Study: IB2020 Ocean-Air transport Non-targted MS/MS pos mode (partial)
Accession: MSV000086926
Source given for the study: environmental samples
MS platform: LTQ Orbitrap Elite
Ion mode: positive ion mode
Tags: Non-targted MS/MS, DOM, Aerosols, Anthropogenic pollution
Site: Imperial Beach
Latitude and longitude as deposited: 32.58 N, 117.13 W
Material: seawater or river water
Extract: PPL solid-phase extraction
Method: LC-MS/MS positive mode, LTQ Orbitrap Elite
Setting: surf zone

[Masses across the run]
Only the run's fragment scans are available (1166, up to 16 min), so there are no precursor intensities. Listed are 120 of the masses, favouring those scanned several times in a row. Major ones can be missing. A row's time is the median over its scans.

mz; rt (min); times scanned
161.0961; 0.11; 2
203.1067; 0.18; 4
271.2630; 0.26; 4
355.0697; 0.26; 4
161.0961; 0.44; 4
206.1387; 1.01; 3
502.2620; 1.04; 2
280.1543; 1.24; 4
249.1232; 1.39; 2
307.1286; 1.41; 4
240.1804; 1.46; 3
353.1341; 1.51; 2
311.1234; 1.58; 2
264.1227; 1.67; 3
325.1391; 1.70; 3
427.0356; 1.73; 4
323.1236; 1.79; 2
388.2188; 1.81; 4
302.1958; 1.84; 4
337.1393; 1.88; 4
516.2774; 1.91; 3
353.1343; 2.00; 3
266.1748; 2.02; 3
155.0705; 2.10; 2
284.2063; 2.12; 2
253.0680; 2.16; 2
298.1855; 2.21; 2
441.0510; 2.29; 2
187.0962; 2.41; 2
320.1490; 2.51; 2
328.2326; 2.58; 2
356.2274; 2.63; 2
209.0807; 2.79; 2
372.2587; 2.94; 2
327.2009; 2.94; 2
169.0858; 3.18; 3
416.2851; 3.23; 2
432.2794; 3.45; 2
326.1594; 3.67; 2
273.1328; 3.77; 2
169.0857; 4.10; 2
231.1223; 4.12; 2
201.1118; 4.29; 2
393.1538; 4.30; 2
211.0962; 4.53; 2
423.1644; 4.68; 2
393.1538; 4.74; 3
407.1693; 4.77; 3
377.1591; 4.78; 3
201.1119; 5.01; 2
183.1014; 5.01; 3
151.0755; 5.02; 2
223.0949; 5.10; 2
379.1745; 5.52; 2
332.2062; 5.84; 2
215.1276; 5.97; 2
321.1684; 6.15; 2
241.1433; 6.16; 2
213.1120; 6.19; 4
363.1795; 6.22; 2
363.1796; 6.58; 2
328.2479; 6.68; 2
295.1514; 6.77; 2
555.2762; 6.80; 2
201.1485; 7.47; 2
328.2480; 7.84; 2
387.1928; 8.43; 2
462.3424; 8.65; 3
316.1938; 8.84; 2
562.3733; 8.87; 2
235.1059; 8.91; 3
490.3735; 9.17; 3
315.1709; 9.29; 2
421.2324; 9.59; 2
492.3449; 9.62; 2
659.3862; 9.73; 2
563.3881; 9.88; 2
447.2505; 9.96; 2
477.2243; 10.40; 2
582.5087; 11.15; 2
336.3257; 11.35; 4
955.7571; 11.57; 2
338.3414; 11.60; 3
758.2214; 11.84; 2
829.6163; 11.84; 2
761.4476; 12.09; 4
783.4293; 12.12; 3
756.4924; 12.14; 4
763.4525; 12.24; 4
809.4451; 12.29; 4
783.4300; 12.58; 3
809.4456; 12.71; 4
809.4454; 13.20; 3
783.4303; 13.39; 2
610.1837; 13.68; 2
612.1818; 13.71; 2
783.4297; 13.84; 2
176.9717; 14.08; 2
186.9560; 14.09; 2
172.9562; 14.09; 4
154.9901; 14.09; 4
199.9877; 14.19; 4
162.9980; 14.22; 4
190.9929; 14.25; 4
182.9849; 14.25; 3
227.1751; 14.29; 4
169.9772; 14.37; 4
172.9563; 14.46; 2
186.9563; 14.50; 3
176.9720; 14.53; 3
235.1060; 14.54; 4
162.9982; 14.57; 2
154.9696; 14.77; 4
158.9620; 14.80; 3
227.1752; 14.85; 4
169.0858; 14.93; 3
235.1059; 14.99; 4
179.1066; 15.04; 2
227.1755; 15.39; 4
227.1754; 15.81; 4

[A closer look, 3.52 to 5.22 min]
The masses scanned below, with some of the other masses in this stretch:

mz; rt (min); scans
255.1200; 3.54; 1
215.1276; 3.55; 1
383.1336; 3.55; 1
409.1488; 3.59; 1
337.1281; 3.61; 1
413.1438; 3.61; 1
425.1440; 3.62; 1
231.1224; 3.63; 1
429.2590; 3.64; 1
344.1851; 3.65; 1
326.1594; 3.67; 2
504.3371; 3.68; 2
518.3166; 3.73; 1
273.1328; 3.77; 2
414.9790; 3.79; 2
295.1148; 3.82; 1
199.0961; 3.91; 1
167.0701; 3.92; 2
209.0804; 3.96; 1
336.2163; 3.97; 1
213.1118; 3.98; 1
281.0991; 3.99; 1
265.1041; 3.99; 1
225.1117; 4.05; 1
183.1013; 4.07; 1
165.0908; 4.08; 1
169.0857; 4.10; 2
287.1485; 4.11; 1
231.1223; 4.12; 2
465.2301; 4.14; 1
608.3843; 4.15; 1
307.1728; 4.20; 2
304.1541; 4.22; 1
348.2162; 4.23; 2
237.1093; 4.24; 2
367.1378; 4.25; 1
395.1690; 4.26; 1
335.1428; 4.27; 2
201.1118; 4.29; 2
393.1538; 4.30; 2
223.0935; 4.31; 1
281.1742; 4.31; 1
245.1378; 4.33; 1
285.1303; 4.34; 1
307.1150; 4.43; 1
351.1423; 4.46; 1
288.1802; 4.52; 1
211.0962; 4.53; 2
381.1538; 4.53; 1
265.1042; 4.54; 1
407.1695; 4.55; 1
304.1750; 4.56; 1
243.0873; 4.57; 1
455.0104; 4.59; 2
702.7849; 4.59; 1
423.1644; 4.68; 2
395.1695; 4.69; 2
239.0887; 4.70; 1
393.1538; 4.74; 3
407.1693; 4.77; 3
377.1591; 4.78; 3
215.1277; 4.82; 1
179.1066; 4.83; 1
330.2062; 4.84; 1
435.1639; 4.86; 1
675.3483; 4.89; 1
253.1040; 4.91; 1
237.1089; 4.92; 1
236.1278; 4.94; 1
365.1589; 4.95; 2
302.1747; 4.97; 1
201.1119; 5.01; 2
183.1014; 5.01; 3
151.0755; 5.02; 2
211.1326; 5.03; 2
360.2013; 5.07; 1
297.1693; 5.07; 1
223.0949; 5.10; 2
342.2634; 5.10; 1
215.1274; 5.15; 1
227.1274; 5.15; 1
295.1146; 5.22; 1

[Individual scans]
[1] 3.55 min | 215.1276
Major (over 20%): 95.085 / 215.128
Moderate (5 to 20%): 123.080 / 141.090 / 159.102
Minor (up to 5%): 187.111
Likely formula C11H18O4 ([M+H]+, ion C11H19O4+).
Peaks: m/z 95.085 C7H11+; m/z 123.080 C8H11O+ (loss of C3H8O3); m/z 141.090 C8H13O2+ (loss of C3H6O2); m/z 159.102 C8H15O3+ (loss of C3H4O); m/z 215.128 C11H19O4+ (precursor)

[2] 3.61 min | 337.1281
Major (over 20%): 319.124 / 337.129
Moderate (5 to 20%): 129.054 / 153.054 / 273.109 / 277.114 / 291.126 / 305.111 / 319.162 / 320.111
Reads as metal adduct ion.

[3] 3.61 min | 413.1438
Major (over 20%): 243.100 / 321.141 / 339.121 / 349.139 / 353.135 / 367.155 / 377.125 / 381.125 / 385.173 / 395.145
No annotation.

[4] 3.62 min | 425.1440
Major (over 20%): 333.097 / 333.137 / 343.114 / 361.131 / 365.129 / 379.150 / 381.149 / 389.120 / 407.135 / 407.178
Mass differences fit 2 H2O to 389.120.

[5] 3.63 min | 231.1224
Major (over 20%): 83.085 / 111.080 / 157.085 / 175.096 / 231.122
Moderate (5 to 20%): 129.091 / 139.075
Composition C11H19O5+; not identified further.
Peaks: m/z 83.085 C6H11+; m/z 111.080 C7H11O+; m/z 129.091 C7H13O2+; m/z 139.075 C8H11O2+ (loss of C3H8O3); m/z 157.085 C8H13O3+ (loss of C3H6O2); m/z 175.096 C8H15O4+ (loss of C3H4O); m/z 231.122 C11H19O5+ (precursor)
Possible structures for C11H18O5 [M+H]+ (probability): 0.24 8-(oxiran-2-ylmethoxy)-8-oxooctanoic acid, O=C(O)CCCCCCC(=O)OCC1CO1; 0.03 O=C1CCCCCCC(=O)OC(CO)CO1 (in silico); 0.73 not listed

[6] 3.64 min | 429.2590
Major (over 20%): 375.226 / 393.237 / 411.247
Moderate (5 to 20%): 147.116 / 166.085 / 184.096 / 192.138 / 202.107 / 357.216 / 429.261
Likely formula C21H36N2O7 ([M+H]+, ion C21H37N2O7+).
Peaks: m/z 147.116 C11H15+; m/z 166.085 C9H12NO2+; m/z 184.096 C9H14NO3+; m/z 192.138 C12H18NO+; m/z 202.107 C9H16NO4+; m/z 357.216 C21H29N2O3+; m/z 375.226 C21H31N2O4+ (loss of 3 H2O); m/z 393.237 C21H33N2O5+ (loss of 2 H2O); m/z 411.247 C21H35N2O6+ (loss of H2O); m/z 429.261 C21H37N2O7+ (precursor)

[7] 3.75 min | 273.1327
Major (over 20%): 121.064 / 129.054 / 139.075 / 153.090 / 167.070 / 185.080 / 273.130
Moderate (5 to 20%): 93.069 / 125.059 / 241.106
Composition C13H21O6+; not identified further.
Peaks: m/z 93.069 C7H9+; m/z 121.064 C8H9O+; m/z 125.059 C7H9O2+; m/z 129.054 C6H9O3+; m/z 139.075 C8H11O2+; m/z 153.090 C9H13O2+; m/z 167.070 C9H11O3+; m/z 185.080 C9H13O4+ (loss of C4H8O2); m/z 241.106 C12H17O5+ (loss of CH4O); m/z 273.130 C13H21O6+ (precursor)

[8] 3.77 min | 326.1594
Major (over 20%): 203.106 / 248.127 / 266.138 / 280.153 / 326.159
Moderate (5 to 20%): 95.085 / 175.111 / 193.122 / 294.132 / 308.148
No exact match. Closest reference: 3-Pyrrolidineacetic acid, 2-carboxy-4-[(1Z,3E,5R)-5-carboxy-1-methyl-1,3-hexadien-1-yl]-, (2S,3S,4S)-, CC(=CC=CC(C)C(=O)O)C1CNC(C(=O)O)C1CC(=O)O ([M+H]+ 312.1442), shifted by +14.0157 (+CH2). Formula C16H23NO6, [M+H]+. The scaffold is a hypothesis.
Peaks: m/z 95.085 C7H11+; m/z 175.111 C12H15O+; m/z 193.122 C12H17O2+; m/z 203.106 C13H15O2+; m/z 248.127 C14H18NO3+ (loss of C2H6O3); m/z 266.138 C14H20NO4+ (loss of C2H4O2); m/z 280.153 C15H22NO4+ (loss of CH2O2); m/z 294.132 C15H20NO5+ (loss of CH4O); m/z 308.148 C16H22NO5+ (loss of H2O); m/z 326.159 C16H24NO6+ (precursor)

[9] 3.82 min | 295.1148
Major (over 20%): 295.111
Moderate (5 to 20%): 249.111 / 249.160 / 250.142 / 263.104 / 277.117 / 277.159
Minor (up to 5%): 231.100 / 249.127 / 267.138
Not annotated.

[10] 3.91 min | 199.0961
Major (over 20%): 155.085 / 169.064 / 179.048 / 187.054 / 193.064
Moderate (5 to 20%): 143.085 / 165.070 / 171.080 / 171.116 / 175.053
Composition C10H15O4+; not identified further. This scan alone may not settle the call.

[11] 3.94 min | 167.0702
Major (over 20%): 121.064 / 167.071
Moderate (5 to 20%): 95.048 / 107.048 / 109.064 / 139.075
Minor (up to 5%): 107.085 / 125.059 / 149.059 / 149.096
Composition C9H11O3+; not identified further.
Peaks: m/z 95.048 C6H7O+ (loss of C3H4O2); m/z 107.048 C7H7O+ (loss of C2H4O2); m/z 109.064 C7H9O+ (loss of C2H2O2); m/z 121.064 C8H9O+ (loss of CH2O2); m/z 125.059 C7H9O2+ (loss of C2H2O); m/z 139.075 C8H11O2+ (loss of CO); m/z 149.059 C9H9O2+ (loss of H2O)

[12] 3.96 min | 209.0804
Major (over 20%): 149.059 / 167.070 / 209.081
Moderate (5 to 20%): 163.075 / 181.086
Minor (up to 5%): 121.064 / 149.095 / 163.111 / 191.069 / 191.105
Composition C11H13O4+; not identified further.
Peaks: m/z 121.064 C8H9O+ (loss of C3H4O3); m/z 149.059 C9H9O2+ (loss of C2H4O2); m/z 163.075 C10H11O2+ (loss of CH2O2); m/z 167.070 C9H11O3+ (loss of C2H2O); m/z 181.086 C10H13O3+ (loss of CO); m/z 191.069 C11H11O3+ (loss of H2O); m/z 209.081 C11H13O4+ (precursor)

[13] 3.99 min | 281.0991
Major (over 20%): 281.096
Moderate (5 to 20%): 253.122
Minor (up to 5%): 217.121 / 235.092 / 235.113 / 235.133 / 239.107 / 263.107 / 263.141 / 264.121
Mass differences fit CH2O2 to 235.092.

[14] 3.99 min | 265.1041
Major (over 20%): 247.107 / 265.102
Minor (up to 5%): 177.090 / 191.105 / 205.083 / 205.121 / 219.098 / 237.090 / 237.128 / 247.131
Best ion formula, uncertain: C12H18NaO5+. This ion alone may not settle the call.

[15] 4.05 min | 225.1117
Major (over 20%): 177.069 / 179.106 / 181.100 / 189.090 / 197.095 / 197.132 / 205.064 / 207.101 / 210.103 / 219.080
Best ion formula, uncertain: C12H17O4+. The call may need more than this one scan.

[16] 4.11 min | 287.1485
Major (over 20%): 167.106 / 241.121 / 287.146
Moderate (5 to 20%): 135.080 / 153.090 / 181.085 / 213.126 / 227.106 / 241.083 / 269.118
Low-mass fragments fit 167.106 C10H15O2+, 153.090 C9H13O2+, 135.080 C9H11O+.

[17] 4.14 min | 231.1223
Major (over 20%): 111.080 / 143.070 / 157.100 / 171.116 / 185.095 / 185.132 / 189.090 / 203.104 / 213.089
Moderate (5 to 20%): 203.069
Best ion formula, uncertain: C11H19O5+.

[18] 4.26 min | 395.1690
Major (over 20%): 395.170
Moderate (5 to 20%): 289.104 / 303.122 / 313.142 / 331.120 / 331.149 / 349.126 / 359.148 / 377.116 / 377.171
Likely formula C20H26O8 ([M+H]+, ion C20H27O8+).
Peaks: m/z 303.122 C17H19O5+ (loss of C3H8O3); m/z 313.142 C19H21O4+; m/z 349.126 C18H21O7+ (loss of C2H6O); m/z 359.148 C20H23O6+ (loss of 2 H2O); m/z 395.170 C20H27O8+ (precursor)

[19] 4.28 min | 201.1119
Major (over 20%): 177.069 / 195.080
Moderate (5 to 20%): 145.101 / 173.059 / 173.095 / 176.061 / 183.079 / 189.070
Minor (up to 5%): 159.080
Best ion formula, uncertain: C10H17O4+. This ion alone may not settle the call.

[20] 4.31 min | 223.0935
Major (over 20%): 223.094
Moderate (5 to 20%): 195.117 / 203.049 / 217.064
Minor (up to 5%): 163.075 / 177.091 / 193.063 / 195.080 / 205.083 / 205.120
Best ion formula, uncertain: C10H16NaO4+. The call may need more than this one scan.

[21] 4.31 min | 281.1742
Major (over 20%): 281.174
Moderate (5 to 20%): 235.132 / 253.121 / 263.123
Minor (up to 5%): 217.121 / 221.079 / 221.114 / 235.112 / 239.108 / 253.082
Best ion formula, uncertain: C16H25O4+.

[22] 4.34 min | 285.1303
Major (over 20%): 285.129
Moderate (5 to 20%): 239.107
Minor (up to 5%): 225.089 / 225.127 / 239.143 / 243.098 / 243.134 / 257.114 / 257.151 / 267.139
Reads as calcium adduct ion (CaC12H25N2OS+).

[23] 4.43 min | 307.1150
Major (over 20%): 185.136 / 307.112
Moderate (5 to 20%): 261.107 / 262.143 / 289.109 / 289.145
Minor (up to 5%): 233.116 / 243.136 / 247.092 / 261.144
Best ion formula, uncertain: C14H20NaO6+.

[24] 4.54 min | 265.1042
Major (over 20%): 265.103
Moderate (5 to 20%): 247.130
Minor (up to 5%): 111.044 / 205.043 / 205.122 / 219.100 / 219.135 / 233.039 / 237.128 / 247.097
Composition C12H18NaO5+; not identified further. This ion alone may not settle the call.

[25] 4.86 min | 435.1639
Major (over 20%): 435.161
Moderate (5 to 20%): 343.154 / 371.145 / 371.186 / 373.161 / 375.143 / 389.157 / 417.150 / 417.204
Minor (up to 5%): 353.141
Best ion formula, uncertain: C22H27O9+.

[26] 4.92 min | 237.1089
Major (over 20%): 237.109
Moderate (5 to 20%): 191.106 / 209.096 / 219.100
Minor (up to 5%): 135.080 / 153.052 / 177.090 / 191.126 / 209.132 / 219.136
Best ion formula, uncertain: C13H17O4+.
Peaks: m/z 135.080 C9H11O+; m/z 177.090 C11H13O2+ (loss of C2H4O2); m/z 191.106 C12H15O2+ (loss of CH2O2); m/z 219.100 C13H15O3+ (loss of H2O); m/z 237.109 C13H17O4+ (precursor)

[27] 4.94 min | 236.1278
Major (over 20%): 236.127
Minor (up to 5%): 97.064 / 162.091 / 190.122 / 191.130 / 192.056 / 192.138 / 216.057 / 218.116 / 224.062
Likely formula C13H17NO3 ([M+H]+, ion C13H18NO3+).
Peaks: m/z 97.064 C6H9O+; m/z 162.091 C10H12NO+ (loss of C3H6O2); m/z 190.122 C12H16NO+ (loss of CH2O2); m/z 191.130 C12H17NO+•; m/z 192.138 C12H18NO+ (loss of CO2); m/z 218.116 C13H16NO2+ (loss of H2O); m/z 236.127 C13H18NO3+ (precursor)

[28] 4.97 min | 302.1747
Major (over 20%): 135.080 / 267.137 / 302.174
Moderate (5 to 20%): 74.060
Composition C18H24NO3+; not identified further. Class: Benzene and substituted derivatives.
Peaks: m/z 74.060 C3H8NO+; m/z 135.080 C9H11O+; m/z 267.137 C18H19O2+ (loss of H2O + NH3); m/z 302.174 C18H24NO3+ (precursor)

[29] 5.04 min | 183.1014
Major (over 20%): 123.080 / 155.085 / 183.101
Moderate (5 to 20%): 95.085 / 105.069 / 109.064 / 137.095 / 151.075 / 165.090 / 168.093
Composition C10H15O3+; not identified further.
Peaks: m/z 95.085 C7H11+ (loss of C3H4O3); m/z 105.069 C8H9+ (loss of C2H6O3); m/z 109.064 C7H9O+ (loss of C3H6O2); m/z 123.080 C8H11O+ (loss of C2H4O2); m/z 137.095 C9H13O+ (loss of CH2O2); m/z 151.075 C9H11O2+ (loss of CH4O); m/z 165.090 C10H13O2+ (loss of H2O); m/z 183.101 C10H15O3+ (precursor)

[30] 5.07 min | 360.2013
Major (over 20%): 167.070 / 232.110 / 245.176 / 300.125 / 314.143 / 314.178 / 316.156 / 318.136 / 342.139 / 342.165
Best ion formula, uncertain: C17H30NO7+. This ion alone may not settle the call.

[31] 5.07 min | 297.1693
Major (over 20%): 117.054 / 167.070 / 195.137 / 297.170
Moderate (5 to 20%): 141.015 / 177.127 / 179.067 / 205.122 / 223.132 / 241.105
Best ion formula, uncertain: C16H25O5+.
Peaks: m/z 117.054 C5H9O3+; m/z 167.070 C9H11O3+; m/z 177.127 C12H17O+; m/z 195.137 C12H19O2+; m/z 205.122 C13H17O2+ (loss of C3H8O3); m/z 223.132 C13H19O3+ (loss of C3H6O2); m/z 241.105 C12H17O5+ (loss of C4H8); m/z 297.170 C16H25O5+ (precursor)

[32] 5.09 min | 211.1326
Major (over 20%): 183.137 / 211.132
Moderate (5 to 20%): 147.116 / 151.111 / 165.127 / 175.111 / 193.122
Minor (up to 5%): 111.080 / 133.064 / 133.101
Composition C12H19O3+; not identified further.
Peaks: m/z 111.080 C7H11O+; m/z 133.064 C9H9O+; m/z 133.101 C10H13+ (loss of C2H6O3); m/z 147.116 C11H15+ (loss of CH2O2 + H2O); m/z 151.111 C10H15O+ (loss of C2H4O2); m/z 165.127 C11H17O+ (loss of CH2O2); m/z 175.111 C12H15O+ (loss of 2 H2O); m/z 183.137 C11H19O2+ (loss of CO); m/z 193.122 C12H17O2+ (loss of H2O); m/z 211.132 C12H19O3+ (precursor)

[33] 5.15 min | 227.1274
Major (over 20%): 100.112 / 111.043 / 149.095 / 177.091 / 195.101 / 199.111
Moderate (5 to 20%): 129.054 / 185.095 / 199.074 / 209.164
Mass differences fit CH4O to 195.101. Low-mass fragments fit 149.095 C10H13O+, 129.054 C6H9O3+, 111.043 C6H7O2+.

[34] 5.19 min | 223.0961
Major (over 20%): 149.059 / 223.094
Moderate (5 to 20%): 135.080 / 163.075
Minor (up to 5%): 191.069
Composition C12H15O4+; not identified further.
Peaks: m/z 135.080 C9H11O+ (loss of C3H4O3); m/z 149.059 C9H9O2+ (loss of C3H6O2); m/z 163.075 C10H11O2+ (loss of C2H4O2); m/z 191.069 C11H11O3+ (loss of CH4O); m/z 223.094 C12H15O4+ (precursor)

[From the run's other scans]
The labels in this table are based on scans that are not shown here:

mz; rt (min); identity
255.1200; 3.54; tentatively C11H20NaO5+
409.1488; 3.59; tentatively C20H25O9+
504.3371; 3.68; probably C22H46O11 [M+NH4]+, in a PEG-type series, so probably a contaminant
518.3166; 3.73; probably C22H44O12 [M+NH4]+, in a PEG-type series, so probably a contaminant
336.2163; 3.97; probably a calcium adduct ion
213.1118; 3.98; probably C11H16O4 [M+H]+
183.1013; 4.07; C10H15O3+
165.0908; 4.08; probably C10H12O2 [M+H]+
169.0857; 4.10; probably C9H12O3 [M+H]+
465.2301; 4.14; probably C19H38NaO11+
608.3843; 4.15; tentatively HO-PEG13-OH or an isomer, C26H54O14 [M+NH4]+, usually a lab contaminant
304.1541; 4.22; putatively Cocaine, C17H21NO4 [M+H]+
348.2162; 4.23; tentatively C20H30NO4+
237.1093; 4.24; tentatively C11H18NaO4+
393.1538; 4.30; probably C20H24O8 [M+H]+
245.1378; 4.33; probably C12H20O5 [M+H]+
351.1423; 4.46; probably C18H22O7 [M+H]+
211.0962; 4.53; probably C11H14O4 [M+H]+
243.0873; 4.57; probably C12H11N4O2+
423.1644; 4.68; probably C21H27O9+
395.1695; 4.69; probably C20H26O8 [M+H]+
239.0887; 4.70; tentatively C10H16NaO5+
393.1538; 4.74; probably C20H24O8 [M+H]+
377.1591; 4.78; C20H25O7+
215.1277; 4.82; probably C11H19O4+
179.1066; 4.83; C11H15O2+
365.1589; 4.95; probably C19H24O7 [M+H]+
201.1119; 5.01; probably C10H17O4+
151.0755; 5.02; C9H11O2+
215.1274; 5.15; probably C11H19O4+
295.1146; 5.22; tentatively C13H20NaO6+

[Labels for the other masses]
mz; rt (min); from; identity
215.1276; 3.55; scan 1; probably C11H18O4 [M+H]+
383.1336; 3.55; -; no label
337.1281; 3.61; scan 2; probably a metal adduct ion
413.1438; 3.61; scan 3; no label
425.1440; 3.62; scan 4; no label
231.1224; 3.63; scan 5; C11H19O5+
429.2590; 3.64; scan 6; probably C21H36N2O7 [M+H]+
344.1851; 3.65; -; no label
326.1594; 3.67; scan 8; probably C16H23NO6 [M+H]+
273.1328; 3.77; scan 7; C13H21O6+
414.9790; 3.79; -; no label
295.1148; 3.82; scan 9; no label
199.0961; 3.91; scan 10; probably C10H15O4+
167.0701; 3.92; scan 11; C9H11O3+
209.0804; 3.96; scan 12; C11H13O4+
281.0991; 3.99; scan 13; no label
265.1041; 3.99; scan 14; tentatively C12H18NaO5+
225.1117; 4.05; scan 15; tentatively C12H17O4+
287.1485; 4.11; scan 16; no label
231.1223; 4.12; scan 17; tentatively C11H19O5+
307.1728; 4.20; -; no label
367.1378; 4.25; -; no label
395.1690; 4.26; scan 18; probably C20H26O8 [M+H]+
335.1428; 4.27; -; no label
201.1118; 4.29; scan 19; tentatively C10H17O4+
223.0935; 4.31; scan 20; tentatively C10H16NaO4+
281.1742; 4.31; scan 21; tentatively C16H25O4+
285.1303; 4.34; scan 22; probably a calcium adduct ion
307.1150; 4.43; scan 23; tentatively C14H20NaO6+
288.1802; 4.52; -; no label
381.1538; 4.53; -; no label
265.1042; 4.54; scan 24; probably C12H18NaO5+
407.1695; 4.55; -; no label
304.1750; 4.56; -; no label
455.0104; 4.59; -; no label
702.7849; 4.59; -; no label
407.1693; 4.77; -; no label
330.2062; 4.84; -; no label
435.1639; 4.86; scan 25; tentatively C22H27O9+
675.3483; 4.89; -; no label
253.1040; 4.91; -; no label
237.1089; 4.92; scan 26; tentatively C13H17O4+
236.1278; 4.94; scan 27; probably C13H17NO3 [M+H]+
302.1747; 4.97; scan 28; C18H24NO3+
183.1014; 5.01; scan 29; C10H15O3+
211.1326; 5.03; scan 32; C12H19O3+
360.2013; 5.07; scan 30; tentatively C17H30NO7+
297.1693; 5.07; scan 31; tentatively C16H25O5+
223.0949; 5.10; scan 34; C12H15O4+
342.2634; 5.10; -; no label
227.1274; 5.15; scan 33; no label